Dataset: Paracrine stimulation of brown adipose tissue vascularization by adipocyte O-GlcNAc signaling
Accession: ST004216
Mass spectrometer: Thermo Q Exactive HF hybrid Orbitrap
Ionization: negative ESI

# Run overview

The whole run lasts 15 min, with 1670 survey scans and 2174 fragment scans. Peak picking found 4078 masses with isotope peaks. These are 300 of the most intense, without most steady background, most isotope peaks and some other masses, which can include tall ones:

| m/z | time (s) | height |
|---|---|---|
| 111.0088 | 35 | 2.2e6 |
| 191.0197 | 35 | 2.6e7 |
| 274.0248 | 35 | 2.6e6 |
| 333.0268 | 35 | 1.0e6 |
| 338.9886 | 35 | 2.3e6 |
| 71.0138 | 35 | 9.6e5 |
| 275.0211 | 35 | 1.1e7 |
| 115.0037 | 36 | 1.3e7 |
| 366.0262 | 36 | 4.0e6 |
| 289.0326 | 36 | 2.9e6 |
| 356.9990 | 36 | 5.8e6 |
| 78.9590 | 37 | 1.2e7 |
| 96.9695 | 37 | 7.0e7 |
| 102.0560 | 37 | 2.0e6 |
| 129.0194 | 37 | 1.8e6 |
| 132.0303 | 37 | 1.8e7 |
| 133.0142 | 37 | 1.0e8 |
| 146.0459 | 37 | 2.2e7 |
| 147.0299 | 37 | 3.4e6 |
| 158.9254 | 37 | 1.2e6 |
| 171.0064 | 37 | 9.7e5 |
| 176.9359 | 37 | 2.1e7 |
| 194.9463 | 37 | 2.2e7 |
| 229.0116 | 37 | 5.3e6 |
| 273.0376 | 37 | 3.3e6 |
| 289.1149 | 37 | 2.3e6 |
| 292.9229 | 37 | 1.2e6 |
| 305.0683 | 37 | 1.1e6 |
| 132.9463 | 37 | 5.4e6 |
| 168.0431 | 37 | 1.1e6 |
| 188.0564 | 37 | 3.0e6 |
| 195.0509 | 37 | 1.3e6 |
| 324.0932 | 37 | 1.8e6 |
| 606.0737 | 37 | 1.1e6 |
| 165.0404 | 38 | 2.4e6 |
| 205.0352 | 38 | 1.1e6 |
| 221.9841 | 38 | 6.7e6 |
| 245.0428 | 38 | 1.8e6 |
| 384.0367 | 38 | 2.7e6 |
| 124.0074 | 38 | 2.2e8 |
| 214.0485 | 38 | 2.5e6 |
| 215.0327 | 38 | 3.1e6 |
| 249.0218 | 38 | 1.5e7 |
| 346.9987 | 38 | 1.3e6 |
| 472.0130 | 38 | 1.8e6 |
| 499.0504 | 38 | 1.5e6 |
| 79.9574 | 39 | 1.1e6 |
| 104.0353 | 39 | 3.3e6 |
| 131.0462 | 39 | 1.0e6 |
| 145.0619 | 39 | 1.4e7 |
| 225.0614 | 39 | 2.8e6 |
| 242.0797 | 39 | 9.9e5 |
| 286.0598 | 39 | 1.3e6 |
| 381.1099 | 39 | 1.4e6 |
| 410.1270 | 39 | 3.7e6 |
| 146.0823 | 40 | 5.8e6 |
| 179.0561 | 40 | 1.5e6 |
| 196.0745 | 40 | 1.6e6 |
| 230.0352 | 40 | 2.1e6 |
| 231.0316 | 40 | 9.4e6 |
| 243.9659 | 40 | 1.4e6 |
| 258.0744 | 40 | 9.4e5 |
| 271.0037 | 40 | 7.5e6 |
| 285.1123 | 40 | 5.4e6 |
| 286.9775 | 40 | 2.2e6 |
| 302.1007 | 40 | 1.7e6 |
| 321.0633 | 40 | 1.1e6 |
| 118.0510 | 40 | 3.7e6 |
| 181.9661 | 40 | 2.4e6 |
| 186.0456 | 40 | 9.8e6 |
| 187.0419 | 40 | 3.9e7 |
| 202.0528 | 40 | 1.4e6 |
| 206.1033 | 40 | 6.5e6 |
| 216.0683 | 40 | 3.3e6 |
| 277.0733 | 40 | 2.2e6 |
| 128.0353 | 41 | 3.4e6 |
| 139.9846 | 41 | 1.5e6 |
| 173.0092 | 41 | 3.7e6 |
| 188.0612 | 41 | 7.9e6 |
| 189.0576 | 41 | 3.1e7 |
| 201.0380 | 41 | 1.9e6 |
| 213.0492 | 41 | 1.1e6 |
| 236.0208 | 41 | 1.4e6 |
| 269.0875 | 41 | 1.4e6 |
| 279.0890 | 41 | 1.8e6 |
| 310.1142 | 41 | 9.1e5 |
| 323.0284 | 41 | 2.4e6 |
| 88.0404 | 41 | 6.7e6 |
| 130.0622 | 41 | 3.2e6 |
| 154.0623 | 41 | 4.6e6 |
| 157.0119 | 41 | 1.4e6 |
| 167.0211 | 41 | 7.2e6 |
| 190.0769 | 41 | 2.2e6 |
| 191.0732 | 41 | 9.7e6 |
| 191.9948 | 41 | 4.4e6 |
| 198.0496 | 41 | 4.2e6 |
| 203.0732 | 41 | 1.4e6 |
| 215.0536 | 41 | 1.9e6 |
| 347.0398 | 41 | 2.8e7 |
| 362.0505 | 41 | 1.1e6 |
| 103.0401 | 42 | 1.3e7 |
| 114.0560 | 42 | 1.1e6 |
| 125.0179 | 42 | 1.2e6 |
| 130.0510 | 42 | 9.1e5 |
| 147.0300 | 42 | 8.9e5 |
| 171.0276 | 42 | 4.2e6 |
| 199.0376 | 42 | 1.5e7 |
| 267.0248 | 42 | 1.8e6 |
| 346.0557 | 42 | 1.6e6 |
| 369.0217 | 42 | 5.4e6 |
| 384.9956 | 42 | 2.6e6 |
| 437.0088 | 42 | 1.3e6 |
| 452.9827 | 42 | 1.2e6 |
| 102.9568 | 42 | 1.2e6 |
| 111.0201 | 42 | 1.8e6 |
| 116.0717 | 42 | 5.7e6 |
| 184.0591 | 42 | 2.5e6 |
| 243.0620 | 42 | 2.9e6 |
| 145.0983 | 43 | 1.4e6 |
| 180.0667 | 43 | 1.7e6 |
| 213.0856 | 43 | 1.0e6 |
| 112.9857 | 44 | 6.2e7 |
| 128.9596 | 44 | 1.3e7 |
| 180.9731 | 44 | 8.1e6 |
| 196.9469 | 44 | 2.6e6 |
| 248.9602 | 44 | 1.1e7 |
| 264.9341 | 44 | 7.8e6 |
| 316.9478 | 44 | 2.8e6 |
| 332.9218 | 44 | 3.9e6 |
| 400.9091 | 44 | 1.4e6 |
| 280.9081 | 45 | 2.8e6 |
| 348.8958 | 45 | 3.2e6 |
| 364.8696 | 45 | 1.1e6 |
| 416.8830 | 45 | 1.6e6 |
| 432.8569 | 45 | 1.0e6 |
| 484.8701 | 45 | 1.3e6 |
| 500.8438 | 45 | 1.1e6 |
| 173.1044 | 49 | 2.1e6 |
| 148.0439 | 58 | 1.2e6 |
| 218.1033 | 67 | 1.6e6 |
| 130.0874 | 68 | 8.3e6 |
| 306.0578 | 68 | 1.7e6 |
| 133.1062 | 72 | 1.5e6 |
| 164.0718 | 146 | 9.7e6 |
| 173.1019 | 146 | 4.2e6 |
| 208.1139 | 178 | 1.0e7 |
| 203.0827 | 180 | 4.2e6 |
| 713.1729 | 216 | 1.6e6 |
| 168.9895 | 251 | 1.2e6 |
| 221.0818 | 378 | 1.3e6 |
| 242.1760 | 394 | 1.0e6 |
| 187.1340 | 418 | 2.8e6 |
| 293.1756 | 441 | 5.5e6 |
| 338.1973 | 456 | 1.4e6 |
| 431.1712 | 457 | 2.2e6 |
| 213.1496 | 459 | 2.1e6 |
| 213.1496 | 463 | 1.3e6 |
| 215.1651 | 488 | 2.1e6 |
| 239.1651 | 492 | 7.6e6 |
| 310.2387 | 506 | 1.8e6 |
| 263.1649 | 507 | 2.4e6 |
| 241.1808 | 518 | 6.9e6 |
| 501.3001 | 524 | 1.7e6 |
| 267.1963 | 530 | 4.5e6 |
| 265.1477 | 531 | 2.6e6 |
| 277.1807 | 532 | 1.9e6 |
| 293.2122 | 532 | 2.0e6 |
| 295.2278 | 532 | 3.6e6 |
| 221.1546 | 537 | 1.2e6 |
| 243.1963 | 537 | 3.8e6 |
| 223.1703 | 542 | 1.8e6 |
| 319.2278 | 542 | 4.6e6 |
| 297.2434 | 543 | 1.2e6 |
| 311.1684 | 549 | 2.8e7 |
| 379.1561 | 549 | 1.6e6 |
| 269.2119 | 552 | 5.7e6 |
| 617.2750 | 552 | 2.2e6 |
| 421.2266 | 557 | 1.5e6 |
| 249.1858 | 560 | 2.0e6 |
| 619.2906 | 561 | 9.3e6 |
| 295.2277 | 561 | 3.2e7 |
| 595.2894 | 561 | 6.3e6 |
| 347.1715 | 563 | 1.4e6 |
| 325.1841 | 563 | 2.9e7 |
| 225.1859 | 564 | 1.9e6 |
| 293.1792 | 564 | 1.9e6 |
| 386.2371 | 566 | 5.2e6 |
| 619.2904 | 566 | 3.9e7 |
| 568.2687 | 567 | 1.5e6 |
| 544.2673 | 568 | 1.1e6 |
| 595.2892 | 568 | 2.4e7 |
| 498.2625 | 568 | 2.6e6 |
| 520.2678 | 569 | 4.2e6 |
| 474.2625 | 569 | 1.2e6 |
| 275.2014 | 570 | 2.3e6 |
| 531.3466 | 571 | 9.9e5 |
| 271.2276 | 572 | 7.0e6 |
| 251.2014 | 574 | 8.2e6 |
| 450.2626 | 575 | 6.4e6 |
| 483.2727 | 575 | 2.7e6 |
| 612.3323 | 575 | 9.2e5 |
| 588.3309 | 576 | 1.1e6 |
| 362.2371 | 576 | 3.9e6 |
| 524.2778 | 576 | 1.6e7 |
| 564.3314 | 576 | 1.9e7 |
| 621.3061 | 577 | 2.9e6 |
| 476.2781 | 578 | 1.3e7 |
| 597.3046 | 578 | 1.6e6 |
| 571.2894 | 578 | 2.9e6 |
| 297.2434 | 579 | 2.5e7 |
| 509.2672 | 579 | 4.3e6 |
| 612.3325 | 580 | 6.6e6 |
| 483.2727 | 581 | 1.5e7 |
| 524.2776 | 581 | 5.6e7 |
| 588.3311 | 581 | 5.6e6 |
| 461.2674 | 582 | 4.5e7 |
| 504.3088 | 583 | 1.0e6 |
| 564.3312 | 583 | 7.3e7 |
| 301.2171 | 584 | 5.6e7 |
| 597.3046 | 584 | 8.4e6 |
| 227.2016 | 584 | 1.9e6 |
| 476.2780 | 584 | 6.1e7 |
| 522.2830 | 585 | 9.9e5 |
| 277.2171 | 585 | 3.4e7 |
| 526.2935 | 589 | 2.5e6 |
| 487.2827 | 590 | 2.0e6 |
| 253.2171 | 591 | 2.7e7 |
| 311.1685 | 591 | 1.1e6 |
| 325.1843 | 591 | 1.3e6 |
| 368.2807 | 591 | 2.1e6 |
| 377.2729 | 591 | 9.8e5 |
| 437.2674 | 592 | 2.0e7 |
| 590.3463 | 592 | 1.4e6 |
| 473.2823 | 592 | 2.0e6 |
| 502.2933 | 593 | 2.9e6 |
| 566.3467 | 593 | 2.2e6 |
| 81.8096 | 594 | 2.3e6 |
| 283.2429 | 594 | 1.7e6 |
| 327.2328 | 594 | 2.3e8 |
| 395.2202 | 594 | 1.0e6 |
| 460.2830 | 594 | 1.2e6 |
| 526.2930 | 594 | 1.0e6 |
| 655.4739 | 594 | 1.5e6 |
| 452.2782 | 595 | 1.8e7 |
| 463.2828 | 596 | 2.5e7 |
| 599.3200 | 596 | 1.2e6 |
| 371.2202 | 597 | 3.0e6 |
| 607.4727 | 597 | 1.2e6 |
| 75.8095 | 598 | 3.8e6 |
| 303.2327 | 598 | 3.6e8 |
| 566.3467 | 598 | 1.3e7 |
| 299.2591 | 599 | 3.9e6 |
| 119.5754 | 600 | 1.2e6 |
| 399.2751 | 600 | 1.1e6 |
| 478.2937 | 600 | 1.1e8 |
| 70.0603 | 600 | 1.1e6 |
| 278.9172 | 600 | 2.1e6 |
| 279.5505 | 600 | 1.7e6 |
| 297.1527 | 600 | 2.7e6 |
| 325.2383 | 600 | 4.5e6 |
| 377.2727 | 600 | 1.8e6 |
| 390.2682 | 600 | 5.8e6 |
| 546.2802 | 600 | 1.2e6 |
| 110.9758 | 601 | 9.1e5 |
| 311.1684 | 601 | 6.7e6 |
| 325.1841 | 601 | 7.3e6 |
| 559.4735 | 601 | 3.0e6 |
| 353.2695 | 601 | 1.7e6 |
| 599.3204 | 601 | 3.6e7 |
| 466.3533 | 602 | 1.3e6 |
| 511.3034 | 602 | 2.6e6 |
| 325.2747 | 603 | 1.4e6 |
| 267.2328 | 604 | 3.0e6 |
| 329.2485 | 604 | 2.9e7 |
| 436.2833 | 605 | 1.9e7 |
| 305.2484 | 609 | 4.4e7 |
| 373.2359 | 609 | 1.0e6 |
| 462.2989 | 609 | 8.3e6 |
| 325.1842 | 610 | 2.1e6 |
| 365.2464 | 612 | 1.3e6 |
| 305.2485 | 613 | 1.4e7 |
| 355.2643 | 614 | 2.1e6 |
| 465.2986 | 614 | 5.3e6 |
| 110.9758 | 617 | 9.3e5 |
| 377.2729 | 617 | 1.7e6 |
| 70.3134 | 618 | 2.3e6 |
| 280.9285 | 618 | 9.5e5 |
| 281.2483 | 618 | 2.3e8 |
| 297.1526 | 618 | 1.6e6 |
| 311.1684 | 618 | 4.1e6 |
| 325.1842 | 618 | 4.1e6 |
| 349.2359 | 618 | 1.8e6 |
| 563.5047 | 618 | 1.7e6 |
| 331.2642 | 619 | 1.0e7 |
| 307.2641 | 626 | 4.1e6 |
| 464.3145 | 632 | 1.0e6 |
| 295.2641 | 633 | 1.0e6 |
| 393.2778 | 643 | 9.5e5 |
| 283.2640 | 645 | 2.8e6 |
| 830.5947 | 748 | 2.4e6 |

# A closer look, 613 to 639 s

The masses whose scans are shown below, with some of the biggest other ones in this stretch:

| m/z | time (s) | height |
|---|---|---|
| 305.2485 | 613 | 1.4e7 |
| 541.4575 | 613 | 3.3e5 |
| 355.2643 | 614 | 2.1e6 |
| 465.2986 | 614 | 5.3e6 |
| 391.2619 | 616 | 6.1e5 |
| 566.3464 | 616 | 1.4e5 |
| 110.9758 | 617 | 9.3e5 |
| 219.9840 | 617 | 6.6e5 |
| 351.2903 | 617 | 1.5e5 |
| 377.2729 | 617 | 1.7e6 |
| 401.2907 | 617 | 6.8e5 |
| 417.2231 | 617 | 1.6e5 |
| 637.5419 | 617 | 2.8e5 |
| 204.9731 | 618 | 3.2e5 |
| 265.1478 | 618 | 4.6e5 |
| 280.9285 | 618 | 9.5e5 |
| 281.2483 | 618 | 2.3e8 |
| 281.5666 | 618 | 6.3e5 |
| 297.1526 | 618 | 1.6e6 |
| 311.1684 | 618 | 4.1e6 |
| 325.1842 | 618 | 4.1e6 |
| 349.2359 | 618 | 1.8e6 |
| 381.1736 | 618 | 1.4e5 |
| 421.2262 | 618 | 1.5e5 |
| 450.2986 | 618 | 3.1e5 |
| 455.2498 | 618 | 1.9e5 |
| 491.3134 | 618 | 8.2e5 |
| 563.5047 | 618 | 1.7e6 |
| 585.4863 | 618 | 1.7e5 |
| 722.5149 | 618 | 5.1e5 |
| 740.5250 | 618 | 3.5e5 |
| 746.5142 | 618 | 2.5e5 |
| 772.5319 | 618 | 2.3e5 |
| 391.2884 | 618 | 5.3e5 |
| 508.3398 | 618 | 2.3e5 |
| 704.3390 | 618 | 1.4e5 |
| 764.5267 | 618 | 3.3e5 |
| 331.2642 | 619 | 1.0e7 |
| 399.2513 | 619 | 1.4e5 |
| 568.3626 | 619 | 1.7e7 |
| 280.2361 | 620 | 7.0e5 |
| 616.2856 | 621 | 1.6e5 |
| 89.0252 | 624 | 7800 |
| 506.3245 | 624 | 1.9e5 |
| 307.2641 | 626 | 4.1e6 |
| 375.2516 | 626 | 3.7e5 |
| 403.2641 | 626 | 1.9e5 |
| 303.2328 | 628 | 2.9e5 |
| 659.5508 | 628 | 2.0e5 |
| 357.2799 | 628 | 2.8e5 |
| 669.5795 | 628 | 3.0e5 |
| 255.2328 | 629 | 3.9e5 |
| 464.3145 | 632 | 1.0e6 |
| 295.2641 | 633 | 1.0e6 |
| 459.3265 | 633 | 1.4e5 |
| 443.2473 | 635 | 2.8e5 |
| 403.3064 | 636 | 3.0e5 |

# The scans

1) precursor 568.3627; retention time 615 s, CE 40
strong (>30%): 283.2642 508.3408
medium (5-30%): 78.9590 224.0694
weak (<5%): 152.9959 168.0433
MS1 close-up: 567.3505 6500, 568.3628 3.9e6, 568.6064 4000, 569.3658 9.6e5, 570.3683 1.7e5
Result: Lipid: LPC 18:0 (C26H54NO7P, [M+HCOO]-).
Assigned peaks: m/z 78.9590 O3P-; m/z 224.0694 C7H15NO5P-; m/z 283.2642 C18H35O2-; m/z 508.3408 C25H51NO7P- (loss of C2H4O2)

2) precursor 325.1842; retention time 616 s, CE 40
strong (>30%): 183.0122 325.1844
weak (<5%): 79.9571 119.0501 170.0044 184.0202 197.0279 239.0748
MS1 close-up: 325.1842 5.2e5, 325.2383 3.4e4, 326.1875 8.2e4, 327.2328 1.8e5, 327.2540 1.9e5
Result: Tentatively 4-dodecan-6-ylbenzenesulfonic acid, CCCCCCC(CCCCC)c1ccc(S(=O)(=O)O)cc1 or a related isomer (C18H30O3S, [M-H]-). (p = 0.52). Likely class: Benzene and substituted derivatives.
Assigned peaks: m/z 183.0122 C8H7O3S-; m/z 197.0279 C9H9O3S-; m/z 325.1844 C18H29O3S- (precursor)

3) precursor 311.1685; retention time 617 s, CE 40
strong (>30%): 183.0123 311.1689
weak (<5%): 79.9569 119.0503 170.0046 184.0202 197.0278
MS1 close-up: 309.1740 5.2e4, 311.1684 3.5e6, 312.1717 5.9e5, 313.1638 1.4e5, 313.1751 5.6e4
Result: C17H27O3S-; most likely C17H28O3S as [M-H]-. No structure assigned. (p = 0.99). Likely class: Benzene and substituted derivatives.
Possible structures for C17H28O3S [M-H]- (probability): 4-undecan-3-ylbenzenesulfonic acid, CCCCCCCCC(CC)c1ccc(S(=O)(=O)O)cc1 (13%); 4-undecan-6-ylbenzenesulfonic acid, CCCCCC(CCCCC)c1ccc(S(=O)(=O)O)cc1 (11%); C11-LAS, CCCCCCC(CCCC)c1ccc(S(=O)(=O)O)cc1 (7%); 4-undecan-2-ylbenzenesulfonic acid, CCCCCCCCCC(C)c1ccc(S(=O)(=O)O)cc1 (7%); not listed (62%)
Assigned peaks: m/z 183.0123 C8H7O3S-; m/z 197.0278 C9H9O3S-; m/z 311.1689 C17H27O3S- (precursor)

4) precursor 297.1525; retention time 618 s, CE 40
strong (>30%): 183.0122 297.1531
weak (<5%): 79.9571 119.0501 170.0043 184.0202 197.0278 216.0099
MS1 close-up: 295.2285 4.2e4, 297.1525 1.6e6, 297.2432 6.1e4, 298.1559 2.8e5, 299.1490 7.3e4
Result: C16H25O3S-; most likely C16H26O3S as [M-H]-. No structure assigned. (p = 1.00). Likely class: Benzene and substituted derivatives.
Possible structures for C16H26O3S [M-H]- (probability): 4-decan-3-ylbenzenesulfonic acid, CCCCCCCC(CC)c1ccc(S(=O)(=O)O)cc1 (9%); 4-decan-2-ylbenzenesulfonic acid, CCCCCCCCC(C)c1ccc(S(=O)(=O)O)cc1 (7%); 4-decylbenzenesulfonic acid, CCCCCCCCCCc1ccc(S(=O)(=O)O)cc1 (5%); 4-decan-5-ylbenzenesulfonic acid, CCCCCC(CCCC)c1ccc(S(=O)(=O)O)cc1 (4%); C10-LAS, CCCCCCC(CCC)c1ccc(S(=O)(=O)O)cc1 (4%); not listed (71%)
Assigned peaks: m/z 183.0122 C8H7O3S-; m/z 297.1531 C16H25O3S- (precursor)

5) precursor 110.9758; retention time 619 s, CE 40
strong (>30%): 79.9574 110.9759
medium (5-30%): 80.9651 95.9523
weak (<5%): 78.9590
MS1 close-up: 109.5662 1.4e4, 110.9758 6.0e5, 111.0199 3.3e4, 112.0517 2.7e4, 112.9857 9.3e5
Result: [M-H]- of CH4O4S; best candidate, uncertain: Methyl bisulfate, COS(=O)(=O)O. (p = 0.65). Likely class: Organic sulfuric acids and derivatives.
Possible structures for CH4O4S [M-H]- (probability): Methyl bisulfate, COS(=O)(=O)O (65%); not listed (35%)
Assigned peaks: m/z 80.9651 HO3S- (loss of CH2O); m/z 110.9759 CH3O4S- (precursor)

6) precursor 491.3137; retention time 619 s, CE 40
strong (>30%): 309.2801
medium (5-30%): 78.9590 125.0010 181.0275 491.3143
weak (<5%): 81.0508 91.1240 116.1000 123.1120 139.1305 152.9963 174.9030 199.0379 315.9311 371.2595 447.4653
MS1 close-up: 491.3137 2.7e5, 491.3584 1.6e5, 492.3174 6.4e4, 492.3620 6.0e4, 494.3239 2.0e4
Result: C25H48O7P-; most likely C25H49O7P as [M-H]-. No structure assigned. (p = 0.90).
Possible structures for C25H49O7P [M-H]- (probability): CCCCCCCCC=CCCCCCCCCCC(=O)OCC(O)COP(=O)(O)OCC (in silico) (12%); CCOP(=O)(O)OCC(O)COC(=O)C=C(C)CCCC(C)CCCC(C)CCCC(C)C (in silico) (4%); not listed (84%)
Assigned peaks: m/z 78.9590 O3P-; m/z 125.0010 C2H6O4P-; m/z 181.0275 C5H10O5P-; m/z 309.2801 C20H37O2-; m/z 491.3143 C25H48O7P- (precursor)

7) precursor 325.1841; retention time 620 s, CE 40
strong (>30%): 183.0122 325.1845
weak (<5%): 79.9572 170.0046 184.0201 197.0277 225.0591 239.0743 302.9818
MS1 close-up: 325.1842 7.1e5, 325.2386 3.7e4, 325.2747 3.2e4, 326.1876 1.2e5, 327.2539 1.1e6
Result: Tentatively 4-dodecan-6-ylbenzenesulfonic acid, CCCCCCC(CCCCC)c1ccc(S(=O)(=O)O)cc1 or a related isomer (C18H30O3S, [M-H]-). (p = 0.52). Likely class: Benzene and substituted derivatives.
Assigned peaks: m/z 183.0122 C8H7O3S-; m/z 197.0277 C9H9O3S-; m/z 325.1845 C18H29O3S- (precursor)

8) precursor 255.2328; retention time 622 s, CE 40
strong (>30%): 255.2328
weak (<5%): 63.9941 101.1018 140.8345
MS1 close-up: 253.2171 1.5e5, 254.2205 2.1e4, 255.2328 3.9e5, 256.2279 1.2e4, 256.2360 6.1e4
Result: Tentative composition C16H31O2-.

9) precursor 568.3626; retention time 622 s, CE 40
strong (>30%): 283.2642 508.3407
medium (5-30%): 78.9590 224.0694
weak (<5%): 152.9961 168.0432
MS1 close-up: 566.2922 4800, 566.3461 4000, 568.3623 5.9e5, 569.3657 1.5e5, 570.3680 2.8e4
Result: [M+HCOO]- of LPC 18:0, C26H54NO7P (rule-based lipid annotation).
Assigned peaks: m/z 78.9590 O3P-; m/z 224.0694 C7H15NO5P-; m/z 283.2642 C18H35O2-; m/z 508.3407 C25H51NO7P- (loss of C2H4O2)

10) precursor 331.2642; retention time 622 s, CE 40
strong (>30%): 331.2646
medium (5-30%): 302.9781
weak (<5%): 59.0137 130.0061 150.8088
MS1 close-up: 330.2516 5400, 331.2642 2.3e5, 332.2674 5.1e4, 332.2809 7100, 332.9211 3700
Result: Tentative composition C22H35O2-. A better scan would help confirm this.

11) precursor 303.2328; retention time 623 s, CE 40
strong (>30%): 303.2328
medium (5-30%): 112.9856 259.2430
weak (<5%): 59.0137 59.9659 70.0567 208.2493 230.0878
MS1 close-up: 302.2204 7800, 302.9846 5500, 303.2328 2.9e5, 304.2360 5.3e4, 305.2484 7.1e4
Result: Ion formula C20H31O2-; adduct and structure open.

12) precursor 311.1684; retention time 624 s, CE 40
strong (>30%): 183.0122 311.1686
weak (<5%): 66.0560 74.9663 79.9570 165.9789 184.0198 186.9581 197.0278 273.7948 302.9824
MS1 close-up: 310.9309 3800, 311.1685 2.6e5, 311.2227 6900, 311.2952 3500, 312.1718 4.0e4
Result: C17H27O3S-; most likely C17H28O3S as [M-H]-. No structure assigned. (p = 0.98). Likely class: Benzene and substituted derivatives.
Possible structures for C17H28O3S [M-H]- (probability): 4-undecan-3-ylbenzenesulfonic acid, CCCCCCCCC(CC)c1ccc(S(=O)(=O)O)cc1 (13%); 4-undecan-6-ylbenzenesulfonic acid, CCCCCC(CCCCC)c1ccc(S(=O)(=O)O)cc1 (11%); C11-LAS, CCCCCCC(CCCC)c1ccc(S(=O)(=O)O)cc1 (7%); 4-undecan-2-ylbenzenesulfonic acid, CCCCCCCCCC(C)c1ccc(S(=O)(=O)O)cc1 (7%); not listed (62%)
Assigned peaks: m/z 183.0122 C8H7O3S-; m/z 197.0278 C9H9O3S-; m/z 311.1686 C17H27O3S- (precursor)

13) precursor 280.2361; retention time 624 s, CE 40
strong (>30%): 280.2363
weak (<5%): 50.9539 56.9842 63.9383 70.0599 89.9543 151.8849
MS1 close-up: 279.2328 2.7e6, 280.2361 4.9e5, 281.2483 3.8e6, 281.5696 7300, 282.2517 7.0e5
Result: Tentative composition C18H31O2-. The selected precursor is its M+1 isotope peak.

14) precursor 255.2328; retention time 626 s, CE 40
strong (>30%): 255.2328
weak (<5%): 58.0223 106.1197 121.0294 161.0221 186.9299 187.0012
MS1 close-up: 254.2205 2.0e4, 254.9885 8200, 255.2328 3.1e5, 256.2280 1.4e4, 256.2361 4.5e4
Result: Tentative composition C16H31O2-.

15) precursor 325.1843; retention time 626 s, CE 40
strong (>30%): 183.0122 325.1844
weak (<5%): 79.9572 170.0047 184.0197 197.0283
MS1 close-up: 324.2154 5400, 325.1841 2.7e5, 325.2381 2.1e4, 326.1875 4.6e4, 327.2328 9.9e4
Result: Tentatively 4-dodecan-6-ylbenzenesulfonic acid, CCCCCCC(CCCCC)c1ccc(S(=O)(=O)O)cc1 or a related isomer (C18H30O3S, [M-H]-). (p = 0.52). Likely class: Benzene and substituted derivatives.
Assigned peaks: m/z 183.0122 C8H7O3S-; m/z 197.0283 C9H9O3S-; m/z 325.1844 C18H29O3S- (precursor)

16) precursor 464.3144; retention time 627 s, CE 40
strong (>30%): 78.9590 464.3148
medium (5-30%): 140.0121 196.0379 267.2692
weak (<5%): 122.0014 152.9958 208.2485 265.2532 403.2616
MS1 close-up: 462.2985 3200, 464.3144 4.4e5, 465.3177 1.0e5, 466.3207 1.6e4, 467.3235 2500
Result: Ion formula C23H47NO6P-; adduct and structure open. (p = 1.00). Likely class: Glycerophospholipids.
Assigned peaks: m/z 78.9590 O3P-; m/z 140.0121 C2H7NO4P-; m/z 196.0379 C5H11NO5P-; m/z 267.2692 C18H35O-; m/z 464.3148 C23H47NO6P- (precursor)

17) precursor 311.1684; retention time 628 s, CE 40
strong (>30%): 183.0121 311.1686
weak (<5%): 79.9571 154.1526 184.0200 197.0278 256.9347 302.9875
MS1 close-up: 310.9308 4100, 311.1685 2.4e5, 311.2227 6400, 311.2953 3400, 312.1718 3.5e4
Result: C17H27O3S-; most likely C17H28O3S as [M-H]-. No structure assigned. (p = 0.99). Likely class: Benzene and substituted derivatives.
Possible structures for C17H28O3S [M-H]- (probability): 4-undecan-3-ylbenzenesulfonic acid, CCCCCCCCC(CC)c1ccc(S(=O)(=O)O)cc1 (13%); 4-undecan-6-ylbenzenesulfonic acid, CCCCCC(CCCCC)c1ccc(S(=O)(=O)O)cc1 (11%); C11-LAS, CCCCCCC(CCCC)c1ccc(S(=O)(=O)O)cc1 (7%); 4-undecan-2-ylbenzenesulfonic acid, CCCCCCCCCC(C)c1ccc(S(=O)(=O)O)cc1 (7%); not listed (62%)
Assigned peaks: m/z 183.0121 C8H7O3S-; m/z 197.0278 C9H9O3S-; m/z 311.1686 C17H27O3S- (precursor)

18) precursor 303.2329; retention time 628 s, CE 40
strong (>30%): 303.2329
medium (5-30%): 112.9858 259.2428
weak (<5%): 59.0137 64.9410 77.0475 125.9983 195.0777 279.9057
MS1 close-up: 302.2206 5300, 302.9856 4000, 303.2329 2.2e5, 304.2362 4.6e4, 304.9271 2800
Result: Tentative composition C20H31O2-. A better scan would help confirm this.

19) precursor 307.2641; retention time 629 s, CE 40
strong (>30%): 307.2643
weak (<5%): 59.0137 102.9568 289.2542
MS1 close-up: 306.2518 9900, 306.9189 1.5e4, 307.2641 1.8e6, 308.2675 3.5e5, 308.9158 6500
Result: Ion formula C20H35O2-; adduct and structure open. (p = 0.98).
Assigned peaks: m/z 59.0137 C2H3O2-; m/z 289.2542 C20H33O- (loss of H2O); m/z 307.2643 C20H35O2- (precursor)

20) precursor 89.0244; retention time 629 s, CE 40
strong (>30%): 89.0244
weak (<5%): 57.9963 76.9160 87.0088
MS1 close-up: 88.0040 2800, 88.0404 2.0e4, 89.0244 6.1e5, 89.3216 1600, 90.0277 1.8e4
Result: C3H5O3-; most likely C3H6O3 as [M-H]-. No structure assigned.

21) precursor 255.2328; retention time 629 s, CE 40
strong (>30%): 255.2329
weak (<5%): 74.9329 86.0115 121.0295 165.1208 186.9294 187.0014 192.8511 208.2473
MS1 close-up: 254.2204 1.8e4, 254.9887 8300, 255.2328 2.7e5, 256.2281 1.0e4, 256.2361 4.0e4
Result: Tentative composition C16H31O2-. A better scan would help confirm this.

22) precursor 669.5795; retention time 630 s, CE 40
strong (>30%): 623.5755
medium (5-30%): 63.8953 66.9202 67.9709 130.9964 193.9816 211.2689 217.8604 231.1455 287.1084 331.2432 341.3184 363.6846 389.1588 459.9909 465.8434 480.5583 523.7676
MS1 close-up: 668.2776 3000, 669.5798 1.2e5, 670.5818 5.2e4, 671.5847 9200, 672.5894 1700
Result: Tentative composition C39H77N2O6-. (p = 0.80). Likely class: Fatty Acyls.
Assigned peaks: m/z 331.2432 C25H31-; m/z 341.3184 C20H41N2O2-; m/z 623.5755 C38H75N2O4- (loss of CH2O2)

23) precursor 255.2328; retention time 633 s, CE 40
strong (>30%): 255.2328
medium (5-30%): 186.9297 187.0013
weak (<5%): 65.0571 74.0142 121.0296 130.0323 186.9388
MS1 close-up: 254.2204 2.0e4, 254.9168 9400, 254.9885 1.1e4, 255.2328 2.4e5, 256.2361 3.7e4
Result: Tentative composition C16H31O2-.

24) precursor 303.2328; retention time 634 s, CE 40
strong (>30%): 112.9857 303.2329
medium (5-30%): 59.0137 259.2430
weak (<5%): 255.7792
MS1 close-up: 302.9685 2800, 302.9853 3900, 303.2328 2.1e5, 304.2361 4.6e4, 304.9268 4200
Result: C20H31O2-; most likely C20H32O2 as [M-H]-. No structure assigned.

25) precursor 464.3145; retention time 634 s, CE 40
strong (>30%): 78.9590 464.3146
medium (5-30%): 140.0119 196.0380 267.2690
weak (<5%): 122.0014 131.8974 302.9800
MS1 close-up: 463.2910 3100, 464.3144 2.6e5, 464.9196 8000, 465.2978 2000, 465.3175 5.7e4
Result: Ion formula C23H47NO6P-; adduct and structure open. (p = 1.00). Likely class: Glycerophospholipids.
Assigned peaks: m/z 78.9590 O3P-; m/z 122.0014 C2H5NO3P-; m/z 140.0119 C2H7NO4P-; m/z 196.0380 C5H11NO5P-; m/z 267.2690 C18H35O-; m/z 464.3146 C23H47NO6P- (precursor)

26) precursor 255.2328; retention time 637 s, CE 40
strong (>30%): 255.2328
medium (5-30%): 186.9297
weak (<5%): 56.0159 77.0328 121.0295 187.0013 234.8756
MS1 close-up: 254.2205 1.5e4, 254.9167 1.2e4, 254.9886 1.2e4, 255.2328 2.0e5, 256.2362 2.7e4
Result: Tentative composition C16H31O2-.

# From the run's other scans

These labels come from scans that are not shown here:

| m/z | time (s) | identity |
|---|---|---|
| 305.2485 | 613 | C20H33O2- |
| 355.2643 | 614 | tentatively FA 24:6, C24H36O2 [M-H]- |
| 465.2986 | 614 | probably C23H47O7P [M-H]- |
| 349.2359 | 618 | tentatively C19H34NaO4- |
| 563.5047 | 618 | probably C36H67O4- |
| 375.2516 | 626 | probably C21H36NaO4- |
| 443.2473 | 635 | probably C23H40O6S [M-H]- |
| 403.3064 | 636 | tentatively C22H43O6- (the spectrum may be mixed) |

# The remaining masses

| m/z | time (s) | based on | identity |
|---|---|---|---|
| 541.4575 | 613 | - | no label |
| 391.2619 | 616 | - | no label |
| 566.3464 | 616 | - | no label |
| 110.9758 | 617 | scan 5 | tentatively Methyl bisulfate, CH4O4S [M-H]- |
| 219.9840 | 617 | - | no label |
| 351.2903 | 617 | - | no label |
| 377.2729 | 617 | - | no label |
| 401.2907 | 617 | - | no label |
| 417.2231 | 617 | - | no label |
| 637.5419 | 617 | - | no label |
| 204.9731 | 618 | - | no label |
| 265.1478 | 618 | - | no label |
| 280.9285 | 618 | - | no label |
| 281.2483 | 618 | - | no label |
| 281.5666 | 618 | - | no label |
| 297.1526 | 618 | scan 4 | probably C16H26O3S [M-H]- |
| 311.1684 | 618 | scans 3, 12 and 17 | probably C17H28O3S [M-H]- |
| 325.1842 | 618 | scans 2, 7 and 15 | tentatively 4-dodecan-6-ylbenzenesulfonic acid or an isomer, C18H30O3S [M-H]-, usually a lab contaminant |
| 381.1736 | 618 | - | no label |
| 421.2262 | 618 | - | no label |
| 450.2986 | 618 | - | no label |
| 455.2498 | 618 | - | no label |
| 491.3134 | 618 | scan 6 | probably C25H49O7P [M-H]- |
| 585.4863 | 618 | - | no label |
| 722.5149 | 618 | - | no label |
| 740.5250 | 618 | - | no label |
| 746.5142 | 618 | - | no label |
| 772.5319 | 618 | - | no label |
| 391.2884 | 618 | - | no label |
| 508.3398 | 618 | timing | probably an in-source fragment of the molecule that gives 568.3626 (LPC 18:0) |
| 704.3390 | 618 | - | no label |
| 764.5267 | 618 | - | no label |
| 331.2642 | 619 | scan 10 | tentatively C22H35O2- |
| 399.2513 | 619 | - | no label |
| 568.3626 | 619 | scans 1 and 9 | LPC 18:0, C26H54NO7P [M+HCOO]- |
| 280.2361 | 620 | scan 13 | perhaps an isotope peak of C18H31O2- |
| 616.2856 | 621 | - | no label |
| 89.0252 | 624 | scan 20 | probably C3H6O3 [M-H]- |
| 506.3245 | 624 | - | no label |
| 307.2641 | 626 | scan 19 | C20H35O2- |
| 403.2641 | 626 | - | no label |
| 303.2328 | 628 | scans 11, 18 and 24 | probably C20H32O2 [M-H]- |
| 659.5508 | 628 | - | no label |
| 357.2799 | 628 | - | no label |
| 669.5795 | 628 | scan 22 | tentatively C39H77N2O6- |
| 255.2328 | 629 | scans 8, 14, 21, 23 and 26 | tentatively C16H31O2- |
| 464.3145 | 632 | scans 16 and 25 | C23H47NO6P- |
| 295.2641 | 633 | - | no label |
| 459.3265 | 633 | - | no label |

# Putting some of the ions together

- At 619 s, 2 masses probably come from one molecule, LPC 18:0 (C26H54NO7P): 568.3626 [M+HCOO]- and 508.3398 fragment.